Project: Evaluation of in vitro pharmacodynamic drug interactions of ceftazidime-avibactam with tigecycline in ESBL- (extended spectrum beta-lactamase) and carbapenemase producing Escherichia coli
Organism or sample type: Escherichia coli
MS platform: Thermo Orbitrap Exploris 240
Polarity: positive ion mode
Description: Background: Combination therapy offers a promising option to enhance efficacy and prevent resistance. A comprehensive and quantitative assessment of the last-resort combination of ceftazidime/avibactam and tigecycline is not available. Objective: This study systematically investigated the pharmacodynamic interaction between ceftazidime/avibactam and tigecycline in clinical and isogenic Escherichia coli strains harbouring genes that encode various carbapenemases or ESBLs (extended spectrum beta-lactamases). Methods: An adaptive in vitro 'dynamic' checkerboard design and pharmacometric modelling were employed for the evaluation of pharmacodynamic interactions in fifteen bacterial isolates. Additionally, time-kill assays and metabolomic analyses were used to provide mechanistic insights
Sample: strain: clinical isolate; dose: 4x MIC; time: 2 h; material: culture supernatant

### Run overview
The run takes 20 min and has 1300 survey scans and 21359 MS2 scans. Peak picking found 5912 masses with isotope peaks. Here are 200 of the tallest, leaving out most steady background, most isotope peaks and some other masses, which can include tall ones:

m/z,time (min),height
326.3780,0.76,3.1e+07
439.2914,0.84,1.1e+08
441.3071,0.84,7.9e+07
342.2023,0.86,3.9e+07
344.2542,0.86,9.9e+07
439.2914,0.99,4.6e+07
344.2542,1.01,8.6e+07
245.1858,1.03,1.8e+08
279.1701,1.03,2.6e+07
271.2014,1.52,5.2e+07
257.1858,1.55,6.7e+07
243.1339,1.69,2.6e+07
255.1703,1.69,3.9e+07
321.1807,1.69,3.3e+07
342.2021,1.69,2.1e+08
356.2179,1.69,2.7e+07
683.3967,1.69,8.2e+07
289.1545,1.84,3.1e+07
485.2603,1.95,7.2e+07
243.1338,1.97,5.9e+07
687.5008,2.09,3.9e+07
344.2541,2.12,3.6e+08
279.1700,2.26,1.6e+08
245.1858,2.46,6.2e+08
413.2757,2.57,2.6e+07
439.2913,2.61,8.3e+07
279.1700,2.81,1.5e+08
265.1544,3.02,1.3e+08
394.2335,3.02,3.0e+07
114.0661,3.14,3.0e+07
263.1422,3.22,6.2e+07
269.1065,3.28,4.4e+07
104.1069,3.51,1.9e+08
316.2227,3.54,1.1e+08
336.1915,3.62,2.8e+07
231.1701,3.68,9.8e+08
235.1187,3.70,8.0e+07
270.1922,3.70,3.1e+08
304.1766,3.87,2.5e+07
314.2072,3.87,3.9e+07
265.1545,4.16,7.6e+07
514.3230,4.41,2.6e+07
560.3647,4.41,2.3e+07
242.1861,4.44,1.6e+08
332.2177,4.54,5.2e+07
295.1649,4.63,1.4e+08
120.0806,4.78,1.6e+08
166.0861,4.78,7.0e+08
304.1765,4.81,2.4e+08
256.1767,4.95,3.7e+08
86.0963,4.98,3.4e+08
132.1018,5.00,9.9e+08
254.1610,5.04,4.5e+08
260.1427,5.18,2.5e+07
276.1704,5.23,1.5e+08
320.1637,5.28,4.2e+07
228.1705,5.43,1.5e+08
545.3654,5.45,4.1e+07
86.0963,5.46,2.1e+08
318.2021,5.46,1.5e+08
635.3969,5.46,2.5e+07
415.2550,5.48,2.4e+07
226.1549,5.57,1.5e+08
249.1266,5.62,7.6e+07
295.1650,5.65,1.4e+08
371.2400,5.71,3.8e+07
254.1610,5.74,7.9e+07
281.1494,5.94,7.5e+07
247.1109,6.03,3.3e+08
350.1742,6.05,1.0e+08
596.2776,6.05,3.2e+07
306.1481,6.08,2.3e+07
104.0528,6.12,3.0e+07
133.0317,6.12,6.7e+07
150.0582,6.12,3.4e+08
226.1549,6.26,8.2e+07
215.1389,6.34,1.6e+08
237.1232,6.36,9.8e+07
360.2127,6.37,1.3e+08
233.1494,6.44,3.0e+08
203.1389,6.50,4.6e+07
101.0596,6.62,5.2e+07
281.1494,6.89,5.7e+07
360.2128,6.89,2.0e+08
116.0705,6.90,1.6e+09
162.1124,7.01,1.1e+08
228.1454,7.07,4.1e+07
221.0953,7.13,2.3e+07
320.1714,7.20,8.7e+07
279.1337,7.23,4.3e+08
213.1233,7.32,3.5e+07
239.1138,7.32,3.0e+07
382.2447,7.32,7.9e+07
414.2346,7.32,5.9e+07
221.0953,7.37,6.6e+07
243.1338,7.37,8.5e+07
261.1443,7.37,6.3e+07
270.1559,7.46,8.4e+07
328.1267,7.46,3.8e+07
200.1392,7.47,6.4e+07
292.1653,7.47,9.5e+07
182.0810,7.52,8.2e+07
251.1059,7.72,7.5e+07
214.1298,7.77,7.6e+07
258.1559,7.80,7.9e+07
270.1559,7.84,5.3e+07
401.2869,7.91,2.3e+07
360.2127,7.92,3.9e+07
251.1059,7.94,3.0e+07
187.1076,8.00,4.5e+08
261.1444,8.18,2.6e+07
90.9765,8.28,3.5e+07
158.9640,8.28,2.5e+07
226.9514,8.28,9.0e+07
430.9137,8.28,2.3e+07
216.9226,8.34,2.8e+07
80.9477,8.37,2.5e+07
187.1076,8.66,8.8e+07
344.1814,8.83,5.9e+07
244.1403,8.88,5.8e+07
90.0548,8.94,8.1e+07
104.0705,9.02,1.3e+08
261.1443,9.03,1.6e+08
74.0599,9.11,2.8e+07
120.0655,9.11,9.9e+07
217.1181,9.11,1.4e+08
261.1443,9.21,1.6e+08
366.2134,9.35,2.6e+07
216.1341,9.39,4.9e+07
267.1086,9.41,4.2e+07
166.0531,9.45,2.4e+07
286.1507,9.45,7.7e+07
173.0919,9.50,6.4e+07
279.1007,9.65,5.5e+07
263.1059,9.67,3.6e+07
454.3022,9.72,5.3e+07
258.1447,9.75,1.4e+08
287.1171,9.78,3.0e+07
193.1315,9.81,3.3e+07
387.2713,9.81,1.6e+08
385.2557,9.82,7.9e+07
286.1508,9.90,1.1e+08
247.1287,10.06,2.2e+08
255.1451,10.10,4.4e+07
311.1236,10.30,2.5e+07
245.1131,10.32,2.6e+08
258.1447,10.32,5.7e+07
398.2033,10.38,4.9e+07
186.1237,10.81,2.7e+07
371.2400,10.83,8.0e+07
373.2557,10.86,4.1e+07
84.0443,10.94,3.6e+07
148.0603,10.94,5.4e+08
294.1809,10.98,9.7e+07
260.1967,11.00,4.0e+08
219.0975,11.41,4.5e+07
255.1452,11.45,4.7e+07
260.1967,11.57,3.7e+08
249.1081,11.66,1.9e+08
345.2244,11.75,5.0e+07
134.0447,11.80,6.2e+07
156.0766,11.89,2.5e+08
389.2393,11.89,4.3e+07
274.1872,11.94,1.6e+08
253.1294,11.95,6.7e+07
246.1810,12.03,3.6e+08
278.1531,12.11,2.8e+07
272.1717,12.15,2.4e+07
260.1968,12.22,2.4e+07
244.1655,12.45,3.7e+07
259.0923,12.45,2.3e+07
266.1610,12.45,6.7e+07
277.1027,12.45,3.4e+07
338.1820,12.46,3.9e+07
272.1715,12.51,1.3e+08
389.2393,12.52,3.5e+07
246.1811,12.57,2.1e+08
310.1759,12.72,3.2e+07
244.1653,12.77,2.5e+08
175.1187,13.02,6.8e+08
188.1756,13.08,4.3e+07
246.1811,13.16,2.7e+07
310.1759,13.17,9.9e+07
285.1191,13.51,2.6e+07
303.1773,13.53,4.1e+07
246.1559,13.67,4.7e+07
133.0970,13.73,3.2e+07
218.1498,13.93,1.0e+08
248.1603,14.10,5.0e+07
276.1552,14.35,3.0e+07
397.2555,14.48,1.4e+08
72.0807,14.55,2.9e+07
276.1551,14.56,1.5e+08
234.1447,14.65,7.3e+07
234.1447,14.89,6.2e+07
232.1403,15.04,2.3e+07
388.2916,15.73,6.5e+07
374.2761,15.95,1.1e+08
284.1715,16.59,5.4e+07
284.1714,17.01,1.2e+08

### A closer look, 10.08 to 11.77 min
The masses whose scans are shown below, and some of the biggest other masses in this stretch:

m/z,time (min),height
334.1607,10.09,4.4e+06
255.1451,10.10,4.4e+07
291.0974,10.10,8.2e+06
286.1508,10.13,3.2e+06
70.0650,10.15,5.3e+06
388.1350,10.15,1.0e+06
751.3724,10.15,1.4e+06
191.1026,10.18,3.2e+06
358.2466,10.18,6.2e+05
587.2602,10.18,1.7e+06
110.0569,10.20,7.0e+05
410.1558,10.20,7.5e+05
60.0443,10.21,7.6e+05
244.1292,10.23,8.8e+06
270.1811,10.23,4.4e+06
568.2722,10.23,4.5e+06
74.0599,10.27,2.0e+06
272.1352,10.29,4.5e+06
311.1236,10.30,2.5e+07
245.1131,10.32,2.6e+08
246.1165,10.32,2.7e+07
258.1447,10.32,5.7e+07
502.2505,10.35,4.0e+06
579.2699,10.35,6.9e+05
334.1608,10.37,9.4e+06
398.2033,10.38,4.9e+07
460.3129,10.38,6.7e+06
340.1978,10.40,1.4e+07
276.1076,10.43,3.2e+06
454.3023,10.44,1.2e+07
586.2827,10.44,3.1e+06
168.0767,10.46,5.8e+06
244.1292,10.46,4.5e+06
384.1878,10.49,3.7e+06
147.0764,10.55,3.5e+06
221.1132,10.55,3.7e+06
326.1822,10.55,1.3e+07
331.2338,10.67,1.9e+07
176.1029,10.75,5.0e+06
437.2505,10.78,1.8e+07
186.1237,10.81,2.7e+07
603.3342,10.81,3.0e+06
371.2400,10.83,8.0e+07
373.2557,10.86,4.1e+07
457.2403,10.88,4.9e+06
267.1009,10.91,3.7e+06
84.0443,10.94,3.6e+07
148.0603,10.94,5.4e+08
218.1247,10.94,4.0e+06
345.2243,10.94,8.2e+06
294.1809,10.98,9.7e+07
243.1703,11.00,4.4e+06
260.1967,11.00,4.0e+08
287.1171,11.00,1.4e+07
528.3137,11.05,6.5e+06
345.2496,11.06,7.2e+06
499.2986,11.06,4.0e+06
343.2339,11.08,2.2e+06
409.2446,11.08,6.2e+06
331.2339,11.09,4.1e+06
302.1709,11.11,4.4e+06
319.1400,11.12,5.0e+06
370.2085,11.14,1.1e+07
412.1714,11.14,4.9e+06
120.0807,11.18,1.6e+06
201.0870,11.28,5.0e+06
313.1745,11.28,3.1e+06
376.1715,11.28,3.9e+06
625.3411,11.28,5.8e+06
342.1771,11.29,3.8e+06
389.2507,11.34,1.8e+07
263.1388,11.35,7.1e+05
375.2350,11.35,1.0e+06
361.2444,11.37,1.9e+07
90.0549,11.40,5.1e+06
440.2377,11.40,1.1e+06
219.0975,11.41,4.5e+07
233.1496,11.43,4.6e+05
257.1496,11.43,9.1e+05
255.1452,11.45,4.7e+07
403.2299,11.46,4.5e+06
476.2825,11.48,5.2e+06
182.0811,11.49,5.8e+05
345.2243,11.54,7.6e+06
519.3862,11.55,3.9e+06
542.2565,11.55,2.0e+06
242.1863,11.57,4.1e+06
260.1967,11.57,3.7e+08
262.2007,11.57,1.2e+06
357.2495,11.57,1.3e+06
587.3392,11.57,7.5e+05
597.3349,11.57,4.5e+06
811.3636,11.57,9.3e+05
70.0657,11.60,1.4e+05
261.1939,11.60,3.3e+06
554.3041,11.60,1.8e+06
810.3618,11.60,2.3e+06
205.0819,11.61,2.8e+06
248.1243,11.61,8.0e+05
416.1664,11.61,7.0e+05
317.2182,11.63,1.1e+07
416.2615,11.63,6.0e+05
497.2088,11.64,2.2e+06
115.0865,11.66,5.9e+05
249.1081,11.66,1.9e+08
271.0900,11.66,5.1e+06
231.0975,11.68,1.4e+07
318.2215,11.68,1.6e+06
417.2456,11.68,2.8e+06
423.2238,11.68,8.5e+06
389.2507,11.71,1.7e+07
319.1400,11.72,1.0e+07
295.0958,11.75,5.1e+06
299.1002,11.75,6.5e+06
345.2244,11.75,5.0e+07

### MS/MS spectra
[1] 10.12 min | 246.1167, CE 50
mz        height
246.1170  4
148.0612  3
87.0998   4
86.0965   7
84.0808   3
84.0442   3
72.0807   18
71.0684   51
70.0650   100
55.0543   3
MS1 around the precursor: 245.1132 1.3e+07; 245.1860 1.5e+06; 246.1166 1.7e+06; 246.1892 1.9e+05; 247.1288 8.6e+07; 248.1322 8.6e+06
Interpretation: Ion formula C10H17N2O5+; adduct and structure open. The selected precursor is its M+1 isotope peak. Confidence 0.94.

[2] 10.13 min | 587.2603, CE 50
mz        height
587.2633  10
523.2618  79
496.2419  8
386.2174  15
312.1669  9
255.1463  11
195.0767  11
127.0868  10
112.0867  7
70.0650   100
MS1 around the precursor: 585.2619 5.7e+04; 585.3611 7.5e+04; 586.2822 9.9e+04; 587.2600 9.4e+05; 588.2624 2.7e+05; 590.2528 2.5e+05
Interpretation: C23H39N8O8S+; most likely C23H38N8O8S as [M+H]+. No structure assigned. Confidence 0.80.
Peaks: 70.0650: C4H8N+; 112.0867: C5H10N3+; 127.0868: C6H11N2O+; 312.1669: C13H22N5O4+; 523.2618: C22H35N8O7+ (loss of CH4OS); 587.2633: C23H39N8O8S+ (precursor)
Candidates for C23H38N8O8S [M+H]+, with the chance of each: CS(=O)CCC(NC(=O)C1CCC(=O)N1)C(=O)NCC(=O)N1CCCC1C(=O)NC(CCCNC(=N)N)C(=O)O (in silico) 16%; not listed 84%

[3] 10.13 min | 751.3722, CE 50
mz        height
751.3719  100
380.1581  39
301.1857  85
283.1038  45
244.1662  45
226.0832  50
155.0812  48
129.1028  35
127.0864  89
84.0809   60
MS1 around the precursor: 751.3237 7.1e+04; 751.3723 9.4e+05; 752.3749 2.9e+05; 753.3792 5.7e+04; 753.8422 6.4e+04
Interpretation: C32H51N10O11+; most likely C32H50N10O11 as [M+H]+. No structure assigned. Confidence 0.73.
Peaks: 84.0809: C5H10N+; 127.0864: C6H11N2O+; 129.1028: C6H13N2O+; 155.0812: C7H11N2O2+; 226.0832: C10H8N7+; 244.1662: C11H22N3O3+; 283.1038: C11H15N4O5+; 301.1857: C11H23N7O3+•; 380.1581: C17H18N9O2+; 751.3719: C32H51N10O11+ (precursor)

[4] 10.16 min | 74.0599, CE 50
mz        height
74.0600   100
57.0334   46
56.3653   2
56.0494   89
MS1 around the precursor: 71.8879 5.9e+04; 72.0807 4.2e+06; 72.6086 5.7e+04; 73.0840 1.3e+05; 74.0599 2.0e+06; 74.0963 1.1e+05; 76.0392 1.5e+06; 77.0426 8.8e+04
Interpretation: Ion formula C3H8NO+; adduct and structure open. May be an in-source fragment. Confidence 1.00.
Peaks: 56.0494: C3H6N+ (loss of H2O); 57.0334: C3H5O+ (loss of NH3); 74.0600: C3H8NO+ (precursor)

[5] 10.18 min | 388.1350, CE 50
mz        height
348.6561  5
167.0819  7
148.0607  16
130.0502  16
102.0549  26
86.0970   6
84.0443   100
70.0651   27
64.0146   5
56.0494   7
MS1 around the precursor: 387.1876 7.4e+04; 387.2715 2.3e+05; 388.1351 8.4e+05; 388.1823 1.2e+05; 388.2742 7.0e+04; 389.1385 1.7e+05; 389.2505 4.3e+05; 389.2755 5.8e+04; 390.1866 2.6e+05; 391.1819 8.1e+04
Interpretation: Ion formula probably C15H22N3O9+. Confidence 0.86.
Peaks: 56.0494: C3H6N+; 70.0651: C4H8N+; 84.0443: C4H6NO+; 86.0970: C5H12N+; 102.0549: C4H8NO2+; 130.0502: C5H8NO3+; 148.0607: C5H10NO4+; 167.0819: C8H11N2O2+

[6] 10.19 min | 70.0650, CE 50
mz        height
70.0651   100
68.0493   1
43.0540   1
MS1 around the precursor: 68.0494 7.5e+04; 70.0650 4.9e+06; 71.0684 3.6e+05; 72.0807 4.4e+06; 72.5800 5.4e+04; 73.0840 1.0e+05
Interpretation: Ion formula C4H8N+; adduct and structure open. Confidence 0.99.
Peaks: 43.0540: C3H7+ (loss of HCN); 70.0651: C4H8N+ (precursor)

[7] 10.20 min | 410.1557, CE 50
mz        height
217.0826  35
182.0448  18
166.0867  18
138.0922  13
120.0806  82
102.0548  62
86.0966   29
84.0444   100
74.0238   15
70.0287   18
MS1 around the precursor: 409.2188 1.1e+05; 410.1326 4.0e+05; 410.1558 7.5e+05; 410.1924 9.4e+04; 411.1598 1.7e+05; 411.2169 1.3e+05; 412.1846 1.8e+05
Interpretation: C18H24N3O8+; most likely C18H23N3O8 as [M+H]+. No structure assigned. Confidence 0.99.
Peaks: 70.0287: C3H4NO+; 74.0238: C2H4NO2+; 84.0444: C4H6NO+; 86.0966: C5H12N+; 102.0548: C4H8NO2+; 120.0806: C8H10N+; 138.0922: C8H12NO+; 166.0867: C9H12NO2+; 182.0448: C8H8NO4+; 217.0826: C8H13N2O5+ (loss of C10H11NO3)

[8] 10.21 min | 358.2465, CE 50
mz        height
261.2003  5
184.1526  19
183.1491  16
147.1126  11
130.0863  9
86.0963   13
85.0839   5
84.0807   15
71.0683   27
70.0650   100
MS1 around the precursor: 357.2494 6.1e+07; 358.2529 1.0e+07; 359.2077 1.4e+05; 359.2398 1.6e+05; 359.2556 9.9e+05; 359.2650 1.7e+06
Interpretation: Small ions: 147.1126 C6H15N2O2+, 130.0863 C6H12NO2+, 86.0963 C5H12N+, 84.0807 C5H10N+, 70.0650 C4H8N+. Possible markers: 70.0650 (proline immonium). No confident formula. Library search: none. The spectrum may be mixed.

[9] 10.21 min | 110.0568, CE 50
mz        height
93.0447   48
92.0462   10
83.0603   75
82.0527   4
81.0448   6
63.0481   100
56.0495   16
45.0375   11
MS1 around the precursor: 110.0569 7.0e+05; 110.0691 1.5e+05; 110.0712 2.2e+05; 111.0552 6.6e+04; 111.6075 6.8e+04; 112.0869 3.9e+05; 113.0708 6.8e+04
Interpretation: Small ions: 81.0448 C4H5N2+, 56.0495 C3H6N+. No confident formula. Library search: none.

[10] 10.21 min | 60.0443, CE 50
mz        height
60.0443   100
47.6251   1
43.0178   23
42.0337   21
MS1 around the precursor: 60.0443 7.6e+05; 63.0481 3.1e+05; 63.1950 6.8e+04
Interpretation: Ion formula C2H6NO+; adduct and structure open. Confidence 1.00. Class: Carboximidic acids and derivatives. May be an in-source fragment.
Peaks: 42.0337: C2H4N+ (loss of H2O); 43.0178: C2H3O+ (loss of NH3); 60.0443: C2H6NO+ (precursor)

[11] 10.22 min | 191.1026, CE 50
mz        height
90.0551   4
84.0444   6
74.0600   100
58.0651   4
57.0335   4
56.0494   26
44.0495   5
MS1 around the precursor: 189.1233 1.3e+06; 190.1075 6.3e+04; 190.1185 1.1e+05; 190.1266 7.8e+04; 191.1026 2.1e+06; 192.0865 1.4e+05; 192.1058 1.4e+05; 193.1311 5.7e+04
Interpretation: [M+H]+ of C7H14N2O4; a weak lead is H-thr-ala-oh, CC(NC(=O)C(N)C(C)O)C(=O)O or something close to it. Confidence 0.65. Class: Carboxylic acids and derivatives.
Peaks: 44.0495: C2H6N+ (loss of C5H9NO4); 56.0494: C3H6N+ (loss of C4H9NO4); 57.0335: C3H5O+ (loss of C4H10N2O3); 74.0600: C3H8NO+ (loss of C4H7NO3); 84.0444: C4H6NO+ (loss of C3H9NO3); 90.0551: C3H8NO2+ (loss of C4H7NO2)

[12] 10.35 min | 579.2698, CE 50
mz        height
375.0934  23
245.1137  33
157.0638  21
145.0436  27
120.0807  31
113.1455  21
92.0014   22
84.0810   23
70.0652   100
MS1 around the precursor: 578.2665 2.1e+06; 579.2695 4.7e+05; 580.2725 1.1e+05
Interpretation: Small ions: 120.0807 C8H10N+, 84.0810 C5H10N+, 70.0652 C4H8N+. Possible markers: 120.0807 (phenylalanine immonium), 84.0810 (lysine or pipecolate immonium), 70.0652 (proline immonium). No confident formula. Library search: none.

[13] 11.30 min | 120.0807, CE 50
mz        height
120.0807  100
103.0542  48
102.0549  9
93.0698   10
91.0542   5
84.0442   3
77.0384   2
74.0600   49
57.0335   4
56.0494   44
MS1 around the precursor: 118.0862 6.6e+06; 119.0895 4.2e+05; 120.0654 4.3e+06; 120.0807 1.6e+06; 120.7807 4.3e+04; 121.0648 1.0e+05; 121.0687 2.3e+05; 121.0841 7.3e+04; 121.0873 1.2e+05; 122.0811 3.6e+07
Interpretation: Ion formula C8H10N+; adduct and structure open. May be an in-source fragment. Confidence 1.00. The spectrum may be mixed.
Peaks: 56.0494: C3H6N+ (loss of C5H4); 77.0384: C6H5+ (loss of C2H5N); 91.0542: C7H7+ (loss of CH3N); 93.0698: C7H9+ (loss of HCN); 103.0542: C8H7+ (loss of NH3); 120.0807: C8H10N+ (precursor)

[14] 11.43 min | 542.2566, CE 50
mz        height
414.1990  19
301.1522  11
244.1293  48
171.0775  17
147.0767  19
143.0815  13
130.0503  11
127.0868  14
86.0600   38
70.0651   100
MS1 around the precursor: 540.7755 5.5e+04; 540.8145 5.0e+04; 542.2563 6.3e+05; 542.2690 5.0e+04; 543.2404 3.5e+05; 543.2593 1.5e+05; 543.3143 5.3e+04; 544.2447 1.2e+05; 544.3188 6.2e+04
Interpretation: C22H36N7O9+; most likely C22H35N7O9 as [M+H]+. No structure assigned. Confidence 0.99. Class: Polypeptides.
Peaks: 70.0651: C4H8N+; 86.0600: C4H8NO+; 127.0868: C6H11N2O+; 130.0503: C5H8NO3+; 143.0815: C6H11N2O2+; 147.0767: C5H11N2O3+; 244.1293: C10H18N3O4+; 414.1990: C17H28N5O7+ (loss of C5H8N2O2)

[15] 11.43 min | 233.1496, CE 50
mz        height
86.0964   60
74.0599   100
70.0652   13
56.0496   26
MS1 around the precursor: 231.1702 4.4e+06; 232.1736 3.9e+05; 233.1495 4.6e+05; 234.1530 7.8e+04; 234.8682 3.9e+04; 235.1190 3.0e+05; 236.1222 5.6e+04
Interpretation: C10H21N2O4+; most likely C10H20N2O4 as [M+H]+. No structure assigned. Confidence 0.99. Class: Carboxylic acids and derivatives.
Peaks: 56.0496: C3H6N+ (loss of C7H15NO4); 70.0652: C4H8N+ (loss of C6H13NO4); 74.0599: C3H8NO+ (loss of C7H13NO3); 86.0964: C5H12N+ (loss of C5H9NO4)
Candidates for C10H20N2O4 [M+H]+, with the chance of each: Threonylleucine, CC(C)CC(NC(=O)C(N)C(C)O)C(=O)O 11%; Thr-Ile, CCC(C)C(NC(=O)C(N)C(C)O)C(=O)O 5%; not listed 84%

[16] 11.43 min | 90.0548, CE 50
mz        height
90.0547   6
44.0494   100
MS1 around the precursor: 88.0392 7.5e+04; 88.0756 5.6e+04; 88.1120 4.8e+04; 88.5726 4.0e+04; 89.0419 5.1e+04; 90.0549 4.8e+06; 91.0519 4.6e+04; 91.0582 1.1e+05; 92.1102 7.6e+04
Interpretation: C3H8NO2+; most likely C3H7NO2 as [M+H]+. No structure assigned. Confidence 0.99. Class: Carboxylic acids and derivatives.
Peaks: 44.0494: C2H6N+ (loss of CH2O2); 90.0547: C3H8NO2+ (precursor)
Candidates for C3H7NO2 [M+H]+, with the chance of each: Alanine, CC(N)C(=O)O 26%; Sarcosine, CNCC(=O)O 13%; not listed 61%

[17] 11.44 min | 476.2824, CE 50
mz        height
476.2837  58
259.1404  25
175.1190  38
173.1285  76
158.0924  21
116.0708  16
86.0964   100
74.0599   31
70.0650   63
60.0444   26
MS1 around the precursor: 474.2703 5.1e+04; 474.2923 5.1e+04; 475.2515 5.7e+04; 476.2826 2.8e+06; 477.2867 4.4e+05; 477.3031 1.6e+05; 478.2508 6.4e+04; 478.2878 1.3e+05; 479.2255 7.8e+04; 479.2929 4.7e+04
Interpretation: C19H38N7O7+; most likely C19H37N7O7 as [M+H]+. No structure assigned. Confidence 0.98. Class: Polypeptides.
Peaks: 60.0444: C2H6NO+; 70.0650: C4H8N+; 74.0599: C3H8NO+; 86.0964: C5H12N+; 116.0708: C5H10NO2+; 158.0924: C6H12N3O2+; 173.1285: C8H17N2O2+; 175.1190: C6H15N4O2+; 259.1404: C10H19N4O4+; 476.2837: C19H38N7O7+ (precursor)
Candidates for C19H37N7O7 [M+H]+, with the chance of each: CCC(C)C(NC(=O)C(N)CO)C(=O)NC(C(=O)NC(CCCNC(=N)N)C(=O)O)C(C)O (in silico) 19%; not listed 81%

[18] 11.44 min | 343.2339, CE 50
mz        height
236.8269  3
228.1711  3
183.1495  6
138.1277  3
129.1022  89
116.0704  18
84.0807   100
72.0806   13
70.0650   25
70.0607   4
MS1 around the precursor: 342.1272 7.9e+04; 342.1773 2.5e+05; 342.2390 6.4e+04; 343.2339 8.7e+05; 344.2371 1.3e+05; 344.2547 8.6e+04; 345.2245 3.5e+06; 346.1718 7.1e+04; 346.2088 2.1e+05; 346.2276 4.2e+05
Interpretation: C16H31N4O4+; most likely C16H30N4O4 as [M+H]+. No structure assigned. Confidence 0.99. Class: Carboxylic acids and derivatives.
Peaks: 70.0650: C4H8N+; 72.0806: C4H10N+; 84.0807: C5H10N+; 116.0704: C5H10NO2+; 129.1022: C6H13N2O+; 183.1495: C10H19N2O+ (loss of C6H12N2O3)

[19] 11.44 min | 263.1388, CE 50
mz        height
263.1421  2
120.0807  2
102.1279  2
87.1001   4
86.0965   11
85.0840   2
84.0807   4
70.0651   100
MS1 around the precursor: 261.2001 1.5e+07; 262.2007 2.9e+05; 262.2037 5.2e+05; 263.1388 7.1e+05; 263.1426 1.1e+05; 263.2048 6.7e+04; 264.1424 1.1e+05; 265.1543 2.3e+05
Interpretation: Ion formula C14H19N2O3+; adduct and structure open. Confidence 0.99.
Peaks: 70.0651: C4H8N+ (loss of C10H11NO3); 86.0965: C5H12N+ (loss of C9H7NO3)

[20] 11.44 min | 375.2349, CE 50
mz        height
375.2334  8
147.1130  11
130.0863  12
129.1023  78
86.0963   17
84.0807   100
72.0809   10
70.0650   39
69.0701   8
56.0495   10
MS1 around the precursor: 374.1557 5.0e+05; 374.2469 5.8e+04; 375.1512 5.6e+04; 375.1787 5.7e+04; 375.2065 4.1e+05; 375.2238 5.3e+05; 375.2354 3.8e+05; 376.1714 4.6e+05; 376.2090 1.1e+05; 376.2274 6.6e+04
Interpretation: C15H31N6O5+; most likely C15H30N6O5 as [M+H]+. No structure assigned. Confidence 0.95. Class: Polypeptides.
Peaks: 56.0495: C3H6N+; 69.0701: C5H9+; 70.0650: C4H8N+; 72.0809: C4H10N+; 84.0807: C5H10N+; 86.0963: C5H12N+; 129.1023: C6H13N2O+; 130.0863: C6H12NO2+; 147.1130: C6H15N2O2+; 375.2334: C15H31N6O5+ (precursor)

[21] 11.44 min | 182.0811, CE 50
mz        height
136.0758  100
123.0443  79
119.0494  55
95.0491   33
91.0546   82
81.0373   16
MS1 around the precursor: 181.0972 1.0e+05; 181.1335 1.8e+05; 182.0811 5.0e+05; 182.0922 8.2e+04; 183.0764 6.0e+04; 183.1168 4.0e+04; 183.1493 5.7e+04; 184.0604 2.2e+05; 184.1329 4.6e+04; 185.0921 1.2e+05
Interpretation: [M+H]+ of Tyrosine (C9H11NO3); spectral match. NC(Cc1ccc(O)cc1)C(=O)O. Compound class: Carboxylic acids and derivatives.
Peaks: 91.0546: C7H7+ benzyl/tropylium; 95.0491: C6H7O+ from *c1ccc(O)cc1; 119.0494: C8H7O+ (loss of CH5NO2); 123.0443: C7H7O2+ (loss of C2H5NO); 136.0758: C8H10NO+ tyrosine immonium

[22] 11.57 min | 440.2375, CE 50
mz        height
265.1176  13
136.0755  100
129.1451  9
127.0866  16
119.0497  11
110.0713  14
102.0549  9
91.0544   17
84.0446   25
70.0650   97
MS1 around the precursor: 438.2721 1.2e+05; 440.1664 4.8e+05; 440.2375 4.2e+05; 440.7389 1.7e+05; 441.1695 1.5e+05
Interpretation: Small ions: 136.0755 C8H10NO+, 127.0866 C6H11N2O+, 110.0713 C5H8N3+, 102.0549 C4H8NO2+, 91.0544 C7H7+, 84.0446 C4H6NO+, 70.0650 C4H8N+. Possible markers: 136.0755 (tyrosine immonium), 91.0544 (benzyl or tropylium), 84.0446 (glutamate or glutamine fragment). No confident formula. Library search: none. The spectrum may be mixed.

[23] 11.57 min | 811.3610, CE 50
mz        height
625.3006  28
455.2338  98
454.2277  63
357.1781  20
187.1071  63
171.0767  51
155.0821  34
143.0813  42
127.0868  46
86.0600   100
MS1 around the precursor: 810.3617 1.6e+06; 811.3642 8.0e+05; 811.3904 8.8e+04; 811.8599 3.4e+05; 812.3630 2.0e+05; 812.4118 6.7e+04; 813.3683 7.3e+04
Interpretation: Small ions: 171.0767 C7H11N2O3+, 143.0813 C6H11N2O2+, 127.0868 C6H11N2O+, 86.0600 C4H8NO+. No confident formula. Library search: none.

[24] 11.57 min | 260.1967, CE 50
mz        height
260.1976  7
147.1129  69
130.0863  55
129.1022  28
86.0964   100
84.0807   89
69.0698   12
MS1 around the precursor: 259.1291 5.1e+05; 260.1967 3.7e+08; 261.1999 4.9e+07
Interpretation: C12H26N3O3+; most likely C12H25N3O3 as [M+H]+. No structure assigned. Confidence 1.00. Class: Carboxylic acids and derivatives.
Peaks: 69.0698: C5H9+ (loss of C7H17N3O3); 84.0807: C5H10N+ (loss of C7H16N2O3); 86.0964: C5H12N+ (loss of C7H14N2O3); 129.1022: C6H13N2O+ (loss of C6H13NO2); 130.0863: C6H12NO2+ (loss of C6H14N2O); 147.1129: C6H15N2O2+ (loss of C6H11NO); 260.1976: C12H26N3O3+ (precursor)
Candidates for C12H25N3O3 [M+H]+, with the chance of each: isoleucyl-lysine, CCC(C)C(N)C(=O)NC(CCCCN)C(=O)O 20%; leucyllysine, CC(C)CC(N)C(=O)NC(CCCCN)C(=O)O 12%; not listed 68%

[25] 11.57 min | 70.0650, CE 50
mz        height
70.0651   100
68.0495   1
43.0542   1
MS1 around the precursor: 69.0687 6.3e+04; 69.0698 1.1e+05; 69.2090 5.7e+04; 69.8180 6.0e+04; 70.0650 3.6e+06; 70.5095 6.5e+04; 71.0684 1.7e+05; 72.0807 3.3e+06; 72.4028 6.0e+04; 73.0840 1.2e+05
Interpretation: Appears at about the same time as scan 14, whose fragments include this mass, so it may be a piece formed before the scan. From this scan alone: Ion formula C4H8N+; adduct and structure open. May be an in-source fragment. Confidence 0.99.
Peaks: 43.0542: C3H7+ (loss of HCN); 70.0651: C4H8N+ (precursor)

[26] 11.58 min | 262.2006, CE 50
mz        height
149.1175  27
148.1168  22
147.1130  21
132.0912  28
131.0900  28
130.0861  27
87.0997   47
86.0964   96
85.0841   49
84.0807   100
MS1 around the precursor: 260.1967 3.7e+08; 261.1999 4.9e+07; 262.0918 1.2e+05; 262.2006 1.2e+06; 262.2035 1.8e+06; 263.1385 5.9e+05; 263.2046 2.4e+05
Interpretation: Small ions: 149.1175 C7H17O3+, 130.0861 C6H12NO2+, 86.0964 C5H12N+, 84.0807 C5H10N+. Possible markers: 86.0964 (leucine or isoleucine immonium), 84.0807 (lysine or pipecolate immonium). No confident formula. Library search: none.

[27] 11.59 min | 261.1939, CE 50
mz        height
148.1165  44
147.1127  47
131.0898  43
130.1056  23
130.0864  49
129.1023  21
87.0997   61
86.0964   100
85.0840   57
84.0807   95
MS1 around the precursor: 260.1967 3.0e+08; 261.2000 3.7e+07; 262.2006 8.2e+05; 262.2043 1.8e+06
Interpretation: Small ions: 147.1127 C6H15N2O2+, 130.0864 C6H12NO2+, 129.1023 C6H13N2O+, 86.0964 C5H12N+, 84.0807 C5H10N+. Possible markers: 86.0964 (leucine or isoleucine immonium), 84.0807 (lysine or pipecolate immonium). No confident formula. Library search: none. The spectrum may be mixed.

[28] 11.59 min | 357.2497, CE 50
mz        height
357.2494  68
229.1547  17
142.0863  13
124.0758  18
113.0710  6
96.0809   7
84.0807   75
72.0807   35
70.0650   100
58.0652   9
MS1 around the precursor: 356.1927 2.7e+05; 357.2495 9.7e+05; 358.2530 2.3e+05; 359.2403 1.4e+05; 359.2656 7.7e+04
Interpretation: Ion formula probably C17H33N4O4+. This scan alone may not settle the call. Confidence 0.80.
Peaks: 58.0652: C3H8N+; 70.0650: C4H8N+; 72.0807: C4H10N+; 84.0807: C5H10N+; 96.0809: C6H10N+; 113.0710: C5H9N2O+; 124.0758: C7H10NO+; 142.0863: C7H12NO2+; 229.1547: C11H21N2O3+ (loss of C6H12N2O); 357.2494: C17H33N4O4+ (precursor)

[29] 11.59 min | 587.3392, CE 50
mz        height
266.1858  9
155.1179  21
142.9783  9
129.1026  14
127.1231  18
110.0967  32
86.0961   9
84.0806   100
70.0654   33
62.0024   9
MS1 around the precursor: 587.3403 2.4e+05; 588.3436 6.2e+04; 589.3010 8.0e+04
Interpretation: Small ions: 155.1179 C8H15N2O+, 129.1026 C6H13N2O+, 127.1231 C7H15N2+, 110.0967 C7H12N+, 86.0961 C5H12N+, 84.0806 C5H10N+, 70.0654 C4H8N+. Possible markers: 84.0806 (lysine or pipecolate immonium), 70.0654 (proline immonium). Tentative formulas, best first: C26H47N6O9+ 0.48. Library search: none.

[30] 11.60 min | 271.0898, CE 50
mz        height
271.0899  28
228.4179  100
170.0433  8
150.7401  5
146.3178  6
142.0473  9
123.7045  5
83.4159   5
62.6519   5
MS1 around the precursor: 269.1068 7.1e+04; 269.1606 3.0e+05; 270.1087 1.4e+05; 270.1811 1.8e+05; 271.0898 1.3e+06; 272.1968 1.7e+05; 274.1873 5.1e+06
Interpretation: Ion formula C9H16N2NaO6+; adduct and structure open. Much of the strong signal is not assigned to this ion.

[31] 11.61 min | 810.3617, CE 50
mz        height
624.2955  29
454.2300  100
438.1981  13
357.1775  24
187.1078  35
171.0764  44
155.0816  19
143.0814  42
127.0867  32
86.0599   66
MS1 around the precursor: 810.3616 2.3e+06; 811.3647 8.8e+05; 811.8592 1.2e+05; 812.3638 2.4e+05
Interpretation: C34H52N9O14+; most likely C34H51N9O14 as [M+H]+. No structure assigned. Confidence 0.76.
Peaks: 86.0599: C4H8NO+; 127.0867: C6H11N2O+; 143.0814: C6H11N2O2+; 155.0816: C7H11N2O2+; 171.0764: C7H11N2O3+; 187.1078: C8H15N2O3+
Candidates for C34H51N9O14 [M+H]+, with the chance of each: CC(NC(=O)C1CCCN1C(=O)CNC(=O)C1CC(O)CN1C(=O)C1CCCN1C(=O)CNC(=O)C1CC(O)CN1C(=O)C(CCC(=O)O)NC(=O)CN)C(=O)O (in silico) 14%; not listed 86%

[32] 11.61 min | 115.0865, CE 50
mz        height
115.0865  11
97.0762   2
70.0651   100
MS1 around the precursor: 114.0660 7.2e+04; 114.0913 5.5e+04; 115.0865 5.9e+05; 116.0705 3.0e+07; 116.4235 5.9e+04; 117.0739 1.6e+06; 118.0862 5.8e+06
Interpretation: Ion formula C5H11N2O+; adduct and structure open. Confidence 1.00. Class: Carboxylic acids and derivatives. May be an in-source fragment.
Peaks: 70.0651: C4H8N+ (loss of CH3NO); 115.0865: C5H11N2O+ (precursor)

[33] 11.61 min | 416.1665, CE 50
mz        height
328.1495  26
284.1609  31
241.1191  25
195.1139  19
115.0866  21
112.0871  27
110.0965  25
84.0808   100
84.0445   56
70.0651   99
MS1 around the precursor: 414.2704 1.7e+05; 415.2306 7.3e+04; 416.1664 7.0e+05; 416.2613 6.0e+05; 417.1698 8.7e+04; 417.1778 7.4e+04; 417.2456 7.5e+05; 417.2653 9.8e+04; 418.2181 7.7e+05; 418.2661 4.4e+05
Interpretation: Small ions: 115.0866 C5H11N2O+, 112.0871 C5H10N3+, 110.0965 C7H12N+, 84.0808 C5H10N+, 84.0445 C4H6NO+, 70.0651 C4H8N+. Possible markers: 84.0808 (lysine or pipecolate immonium), 84.0445 (glutamate or glutamine fragment), 70.0651 (proline immonium). Tentative formulas, best first: C17H26N3O9+ 0.20. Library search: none.

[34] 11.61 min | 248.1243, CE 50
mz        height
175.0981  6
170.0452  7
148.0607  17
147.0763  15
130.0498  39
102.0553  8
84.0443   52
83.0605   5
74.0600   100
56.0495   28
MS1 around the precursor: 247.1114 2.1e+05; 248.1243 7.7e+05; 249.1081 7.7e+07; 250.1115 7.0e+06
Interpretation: [M+H]+ of C9H17N3O5; a weak lead is H-thr-gln-oh, CC(O)C(N)C(=O)NC(CCC(N)=O)C(=O)O or something close to it. Confidence 0.54. Class: Carboxylic acids and derivatives.
Peaks: 56.0495: C3H6N+ (loss of C6H12N2O5); 74.0600: C3H8NO+ (loss of C6H10N2O4); 83.0605: C4H7N2+ (loss of C5H11NO5); 84.0443: C4H6NO+ (loss of C5H12N2O4); 102.0553: C4H8NO2+ (loss of C5H10N2O3); 130.0498: C5H8NO3+ (loss of C4H10N2O2); 147.0763: C5H11N2O3+ (loss of C4H7NO2); 148.0607: C5H10NO4+ (loss of C4H8N2O); 170.0452: C7H8NO4+

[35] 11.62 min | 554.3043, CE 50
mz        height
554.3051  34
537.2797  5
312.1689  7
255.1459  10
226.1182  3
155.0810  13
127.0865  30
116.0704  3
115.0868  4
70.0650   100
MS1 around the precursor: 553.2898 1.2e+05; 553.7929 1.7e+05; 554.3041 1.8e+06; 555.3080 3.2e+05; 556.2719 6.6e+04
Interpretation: C23H40N9O7+; most likely C23H39N9O7 as [M+H]+. No structure assigned. Confidence 0.85. Class: Polypeptides.
Peaks: 70.0650: C4H8N+; 127.0865: C6H11N2O+; 155.0810: C7H11N2O2+; 255.1459: C11H19N4O3+; 554.3051: C23H40N9O7+ (precursor)
Candidates for C23H39N9O7 [M+H]+, with the chance of each: CC(NC(=O)C1CCCN1C(=O)CN)C(=O)NCC(=O)N1CCCC1C(=O)NC(CCCN=C(N)N)C(=O)O 33%; not listed 67%

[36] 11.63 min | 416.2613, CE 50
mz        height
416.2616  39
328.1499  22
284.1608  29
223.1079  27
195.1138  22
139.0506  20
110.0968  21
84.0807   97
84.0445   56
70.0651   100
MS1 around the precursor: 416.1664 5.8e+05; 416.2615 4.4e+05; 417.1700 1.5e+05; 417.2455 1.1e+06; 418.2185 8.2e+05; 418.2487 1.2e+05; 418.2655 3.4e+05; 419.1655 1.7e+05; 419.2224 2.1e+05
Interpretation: Ion formula probably C17H34N7O5+. Confidence 0.53. The spectrum may be mixed.
Peaks: 70.0651: C4H8N+; 84.0445: C4H6NO+; 84.0807: C5H10N+; 110.0968: C7H12N+; 139.0506: C6H7N2O2+; 223.1079: C11H15N2O3+ (loss of C6H19N5O2); 416.2616: C17H34N7O5+ (precursor)

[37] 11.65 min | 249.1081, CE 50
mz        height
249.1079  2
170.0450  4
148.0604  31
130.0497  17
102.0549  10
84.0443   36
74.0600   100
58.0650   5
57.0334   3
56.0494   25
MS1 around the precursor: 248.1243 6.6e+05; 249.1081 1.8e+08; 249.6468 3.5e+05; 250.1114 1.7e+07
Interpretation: [M+H]+ of C9H16N2O6; probably Thr-Glu, CC(O)C(N)C(=O)NC(CCC(=O)O)C(=O)O or a near isomer. Confidence 0.72. Class: Carboxylic acids and derivatives.
Peaks: 56.0494: C3H6N+ (loss of C6H11NO6); 58.0650: C3H8N+ (loss of C6H9NO6); 74.0600: C3H8NO+ (loss of C6H9NO5); 84.0443: C4H6NO+ (loss of C5H11NO5); 102.0549: C4H8NO2+ (loss of C5H9NO4); 130.0497: C5H8NO3+ (loss of C4H9NO3); 148.0604: C5H10NO4+ (loss of C4H7NO2); 249.1079: C9H17N2O6+ (precursor)

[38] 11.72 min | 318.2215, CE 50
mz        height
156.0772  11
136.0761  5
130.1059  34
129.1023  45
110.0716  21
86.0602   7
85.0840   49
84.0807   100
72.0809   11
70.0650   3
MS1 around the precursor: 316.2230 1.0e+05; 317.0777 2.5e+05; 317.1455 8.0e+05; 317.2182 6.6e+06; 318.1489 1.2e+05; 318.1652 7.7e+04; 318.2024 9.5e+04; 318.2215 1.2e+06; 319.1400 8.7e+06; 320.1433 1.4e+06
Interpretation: C14H29N4O4+; most likely C14H28N4O4 as [M+H]+. No structure assigned. The selected precursor is its M+1 isotope peak. Confidence 0.93.

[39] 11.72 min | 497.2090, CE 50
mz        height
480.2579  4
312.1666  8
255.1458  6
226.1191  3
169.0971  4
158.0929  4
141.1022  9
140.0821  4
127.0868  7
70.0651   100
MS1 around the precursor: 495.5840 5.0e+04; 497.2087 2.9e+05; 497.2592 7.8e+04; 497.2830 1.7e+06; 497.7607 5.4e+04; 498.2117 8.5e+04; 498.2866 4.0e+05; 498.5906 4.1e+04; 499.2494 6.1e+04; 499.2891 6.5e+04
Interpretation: Small ions: 141.1022 C7H13N2O+, 127.0868 C6H11N2O+, 70.0651 C4H8N+. Possible markers: 70.0651 (proline immonium). No confident formula. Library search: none. The spectrum may be mixed.

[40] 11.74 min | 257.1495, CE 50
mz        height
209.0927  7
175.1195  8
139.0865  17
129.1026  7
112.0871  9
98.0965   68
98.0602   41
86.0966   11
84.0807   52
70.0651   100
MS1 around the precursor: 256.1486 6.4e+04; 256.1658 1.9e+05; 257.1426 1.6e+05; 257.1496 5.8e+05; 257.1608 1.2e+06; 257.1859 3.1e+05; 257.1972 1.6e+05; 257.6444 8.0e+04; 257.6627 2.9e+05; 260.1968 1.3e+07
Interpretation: C12H21N2O4+; most likely C12H20N2O4 as [M+H]+. No structure assigned. Confidence 0.73. Class: Carboxylic acids and derivatives. The spectrum may be mixed.
Peaks: 70.0651: C4H8N+ (loss of C8H13NO4); 84.0807: C5H10N+ (loss of C7H11NO4); 86.0966: C5H12N+ (loss of C7H9NO4); 98.0602: C5H8NO+ (loss of C7H13NO3); 98.0965: C6H12N+ (loss of C6H9NO4); 129.1026: C6H13N2O+ (loss of C6H8O3); 139.0865: C7H11N2O+ (loss of C5H10O3); 209.0927: C10H13N2O3+
Candidates for C12H20N2O4 [M+H]+, with the chance of each: CCC(C)C(NC(=O)C1CCCN1C=O)C(=O)O (in silico) 8%; CC(C)CC(NC(=O)C1CCCN1C=O)C(=O)O (in silico) 7%; not listed 85%

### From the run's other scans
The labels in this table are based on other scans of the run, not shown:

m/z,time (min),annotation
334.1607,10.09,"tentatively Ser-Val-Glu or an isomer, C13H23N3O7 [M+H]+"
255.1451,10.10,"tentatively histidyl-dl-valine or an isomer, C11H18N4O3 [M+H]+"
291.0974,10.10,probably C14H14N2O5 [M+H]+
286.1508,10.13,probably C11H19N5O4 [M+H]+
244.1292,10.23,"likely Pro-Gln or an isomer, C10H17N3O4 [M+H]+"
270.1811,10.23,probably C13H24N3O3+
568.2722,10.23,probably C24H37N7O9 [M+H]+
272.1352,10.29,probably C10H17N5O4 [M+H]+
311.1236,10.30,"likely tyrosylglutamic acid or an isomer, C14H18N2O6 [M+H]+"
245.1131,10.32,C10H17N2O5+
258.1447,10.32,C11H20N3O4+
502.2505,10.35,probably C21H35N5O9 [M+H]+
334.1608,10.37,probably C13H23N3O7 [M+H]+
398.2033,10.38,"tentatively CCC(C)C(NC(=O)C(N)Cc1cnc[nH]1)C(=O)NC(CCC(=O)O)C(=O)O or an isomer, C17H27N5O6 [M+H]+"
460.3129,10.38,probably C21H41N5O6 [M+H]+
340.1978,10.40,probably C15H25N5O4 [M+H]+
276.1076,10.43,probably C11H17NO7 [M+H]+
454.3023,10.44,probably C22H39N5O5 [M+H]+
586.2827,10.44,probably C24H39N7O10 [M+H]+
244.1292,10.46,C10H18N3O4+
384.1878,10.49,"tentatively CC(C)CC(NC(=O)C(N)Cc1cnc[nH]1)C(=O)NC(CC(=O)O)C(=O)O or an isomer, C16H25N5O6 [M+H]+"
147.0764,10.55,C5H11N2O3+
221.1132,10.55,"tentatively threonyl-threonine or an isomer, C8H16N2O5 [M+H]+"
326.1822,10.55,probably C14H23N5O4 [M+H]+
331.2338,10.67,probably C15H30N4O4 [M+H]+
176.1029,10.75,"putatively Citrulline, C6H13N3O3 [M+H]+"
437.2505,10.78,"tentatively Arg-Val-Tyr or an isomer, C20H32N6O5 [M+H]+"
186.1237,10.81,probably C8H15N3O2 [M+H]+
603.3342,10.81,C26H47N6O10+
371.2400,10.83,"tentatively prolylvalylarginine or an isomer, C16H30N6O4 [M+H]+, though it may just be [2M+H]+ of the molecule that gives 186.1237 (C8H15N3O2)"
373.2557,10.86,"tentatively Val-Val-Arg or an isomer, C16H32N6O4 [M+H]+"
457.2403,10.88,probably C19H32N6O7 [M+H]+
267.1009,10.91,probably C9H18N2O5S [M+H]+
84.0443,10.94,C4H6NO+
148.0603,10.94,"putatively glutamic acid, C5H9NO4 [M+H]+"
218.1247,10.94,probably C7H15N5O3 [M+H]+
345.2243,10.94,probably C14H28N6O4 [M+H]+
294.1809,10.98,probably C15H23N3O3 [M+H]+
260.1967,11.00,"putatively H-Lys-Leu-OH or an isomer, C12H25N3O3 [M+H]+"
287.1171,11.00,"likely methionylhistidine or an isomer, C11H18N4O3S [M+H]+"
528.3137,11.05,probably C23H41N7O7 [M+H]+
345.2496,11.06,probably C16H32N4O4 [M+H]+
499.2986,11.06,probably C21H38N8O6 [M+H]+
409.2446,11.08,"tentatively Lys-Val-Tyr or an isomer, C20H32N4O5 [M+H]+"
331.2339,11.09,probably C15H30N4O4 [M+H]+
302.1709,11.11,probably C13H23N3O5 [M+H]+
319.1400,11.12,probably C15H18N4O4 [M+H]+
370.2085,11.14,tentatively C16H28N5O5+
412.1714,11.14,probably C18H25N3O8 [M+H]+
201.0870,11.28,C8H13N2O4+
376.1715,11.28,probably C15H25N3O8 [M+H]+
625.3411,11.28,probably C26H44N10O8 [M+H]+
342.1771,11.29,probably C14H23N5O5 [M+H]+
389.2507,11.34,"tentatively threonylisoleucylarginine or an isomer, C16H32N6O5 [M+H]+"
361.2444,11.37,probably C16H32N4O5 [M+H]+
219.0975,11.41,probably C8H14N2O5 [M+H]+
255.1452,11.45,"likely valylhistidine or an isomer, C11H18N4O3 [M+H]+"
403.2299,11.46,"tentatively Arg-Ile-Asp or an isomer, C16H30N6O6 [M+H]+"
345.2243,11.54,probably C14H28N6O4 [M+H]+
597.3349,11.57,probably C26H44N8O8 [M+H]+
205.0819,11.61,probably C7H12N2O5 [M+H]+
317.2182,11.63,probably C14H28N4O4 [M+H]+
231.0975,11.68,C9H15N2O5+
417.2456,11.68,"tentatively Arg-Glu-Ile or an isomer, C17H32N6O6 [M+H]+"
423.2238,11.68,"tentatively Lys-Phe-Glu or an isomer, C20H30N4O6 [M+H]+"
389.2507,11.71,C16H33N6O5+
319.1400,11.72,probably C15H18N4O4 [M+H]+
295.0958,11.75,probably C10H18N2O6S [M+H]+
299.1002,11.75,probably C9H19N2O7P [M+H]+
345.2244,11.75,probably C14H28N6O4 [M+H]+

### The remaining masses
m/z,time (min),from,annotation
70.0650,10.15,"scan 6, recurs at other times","C4H8N+ (perhaps background, or a peak's tail)"
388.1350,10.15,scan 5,tentatively C15H22N3O9+
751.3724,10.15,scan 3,probably C32H50N10O11 [M+H]+
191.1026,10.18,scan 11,"tentatively H-thr-ala-oh or an isomer, C7H14N2O4 [M+H]+"
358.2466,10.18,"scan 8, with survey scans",probably an isotope peak of 357.2494
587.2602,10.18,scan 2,probably C23H38N8O8S [M+H]+
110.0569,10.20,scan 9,unlabelled
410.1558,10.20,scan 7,probably C18H23N3O8 [M+H]+
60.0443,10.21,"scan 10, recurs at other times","C2H6NO+ (perhaps background, or a peak's tail)"
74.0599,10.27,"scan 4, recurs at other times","C3H8NO+ (perhaps background, or a peak's tail)"
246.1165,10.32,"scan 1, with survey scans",probably an isotope peak of 245.1131
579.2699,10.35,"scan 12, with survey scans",probably an isotope peak of 578.2664
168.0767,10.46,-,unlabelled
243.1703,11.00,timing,probably [M+H-NH3]+ of the molecule that gives 260.1967 (putatively H-Lys-Leu-OH or an isomer)
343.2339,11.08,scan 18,probably C16H30N4O4 [M+H]+
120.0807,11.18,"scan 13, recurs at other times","C8H10N+ (the spectrum may be mixed) (perhaps background, or a peak's tail)"
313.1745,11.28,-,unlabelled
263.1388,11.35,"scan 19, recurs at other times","C14H19N2O3+ (perhaps background, or a peak's tail)"
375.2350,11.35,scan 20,probably C15H30N6O5 [M+H]+
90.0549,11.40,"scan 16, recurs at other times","probably C3H7NO2 [M+H]+ (perhaps background, or a peak's tail)"
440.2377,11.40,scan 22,unlabelled
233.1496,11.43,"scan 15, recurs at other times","probably C10H20N2O4 [M+H]+ (perhaps background, or a peak's tail)"
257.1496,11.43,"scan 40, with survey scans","probably an isotope peak of 255.1452, and not the ion that its scan alone suggests"
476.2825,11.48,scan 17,probably C19H37N7O7 [M+H]+
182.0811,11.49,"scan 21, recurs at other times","putatively Tyrosine, C9H11NO3 [M+H]+ (perhaps background, or a peak's tail)"
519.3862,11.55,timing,probably [2M+H]+ of the molecule that gives 260.1967 (C12H25N3O3)
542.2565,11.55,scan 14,probably C22H35N7O9 [M+H]+
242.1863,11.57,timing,probably [M+H-H2O]+ of the molecule that gives 260.1967 (C12H25N3O3)
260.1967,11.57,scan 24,probably C12H25N3O3 [M+H]+
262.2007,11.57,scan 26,unlabelled
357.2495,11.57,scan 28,tentatively C17H33N4O4+
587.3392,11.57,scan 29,unlabelled
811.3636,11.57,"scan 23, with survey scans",probably an isotope peak of 810.3618
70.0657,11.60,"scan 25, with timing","C4H8N+, probably an in-source fragment of the molecule that gives 542.2565 (C22H35N7O9)"
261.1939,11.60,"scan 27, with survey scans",probably an isotope peak of 260.1967
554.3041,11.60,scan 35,probably C23H39N9O7 [M+H]+
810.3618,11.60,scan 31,probably C34H51N9O14 [M+H]+
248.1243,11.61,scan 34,"tentatively H-thr-gln-oh or an isomer, C9H17N3O5 [M+H]+"
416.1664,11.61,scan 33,unlabelled
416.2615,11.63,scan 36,tentatively C17H34N7O5+ (the spectrum may be mixed)
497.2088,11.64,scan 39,unlabelled
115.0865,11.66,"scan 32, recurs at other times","C5H11N2O+ (perhaps background, or a peak's tail)"
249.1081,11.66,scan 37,"likely Thr-Glu or an isomer, C9H16N2O6 [M+H]+"
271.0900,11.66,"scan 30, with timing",probably [M+Na]+ of the molecule that gives 249.1081 (likely Thr-Glu or an isomer)
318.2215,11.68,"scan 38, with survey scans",probably an isotope peak of 317.2182

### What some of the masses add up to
- At 11.00 min, 2 masses probably come from one molecule, putatively H-Lys-Leu-OH or an isomer (C12H25N3O3): 260.1967 [M+H]+ and 243.1703 [M+H-NH3]+.
- At 11.55 min, 2 masses probably come from one molecule, C22H35N7O9: 542.2565 [M+H]+ and 70.0657 fragment.
- At 11.57 min, 3 masses probably come from one molecule, C12H25N3O3: 260.1967 [M+H]+, 242.1863 [M+H-H2O]+ and 519.3862 [2M+H]+.
- At 11.66 min, 2 masses probably come from one molecule, likely Thr-Glu or an isomer (C9H16N2O6): 249.1081 [M+H]+ and 271.0900 [M+Na]+.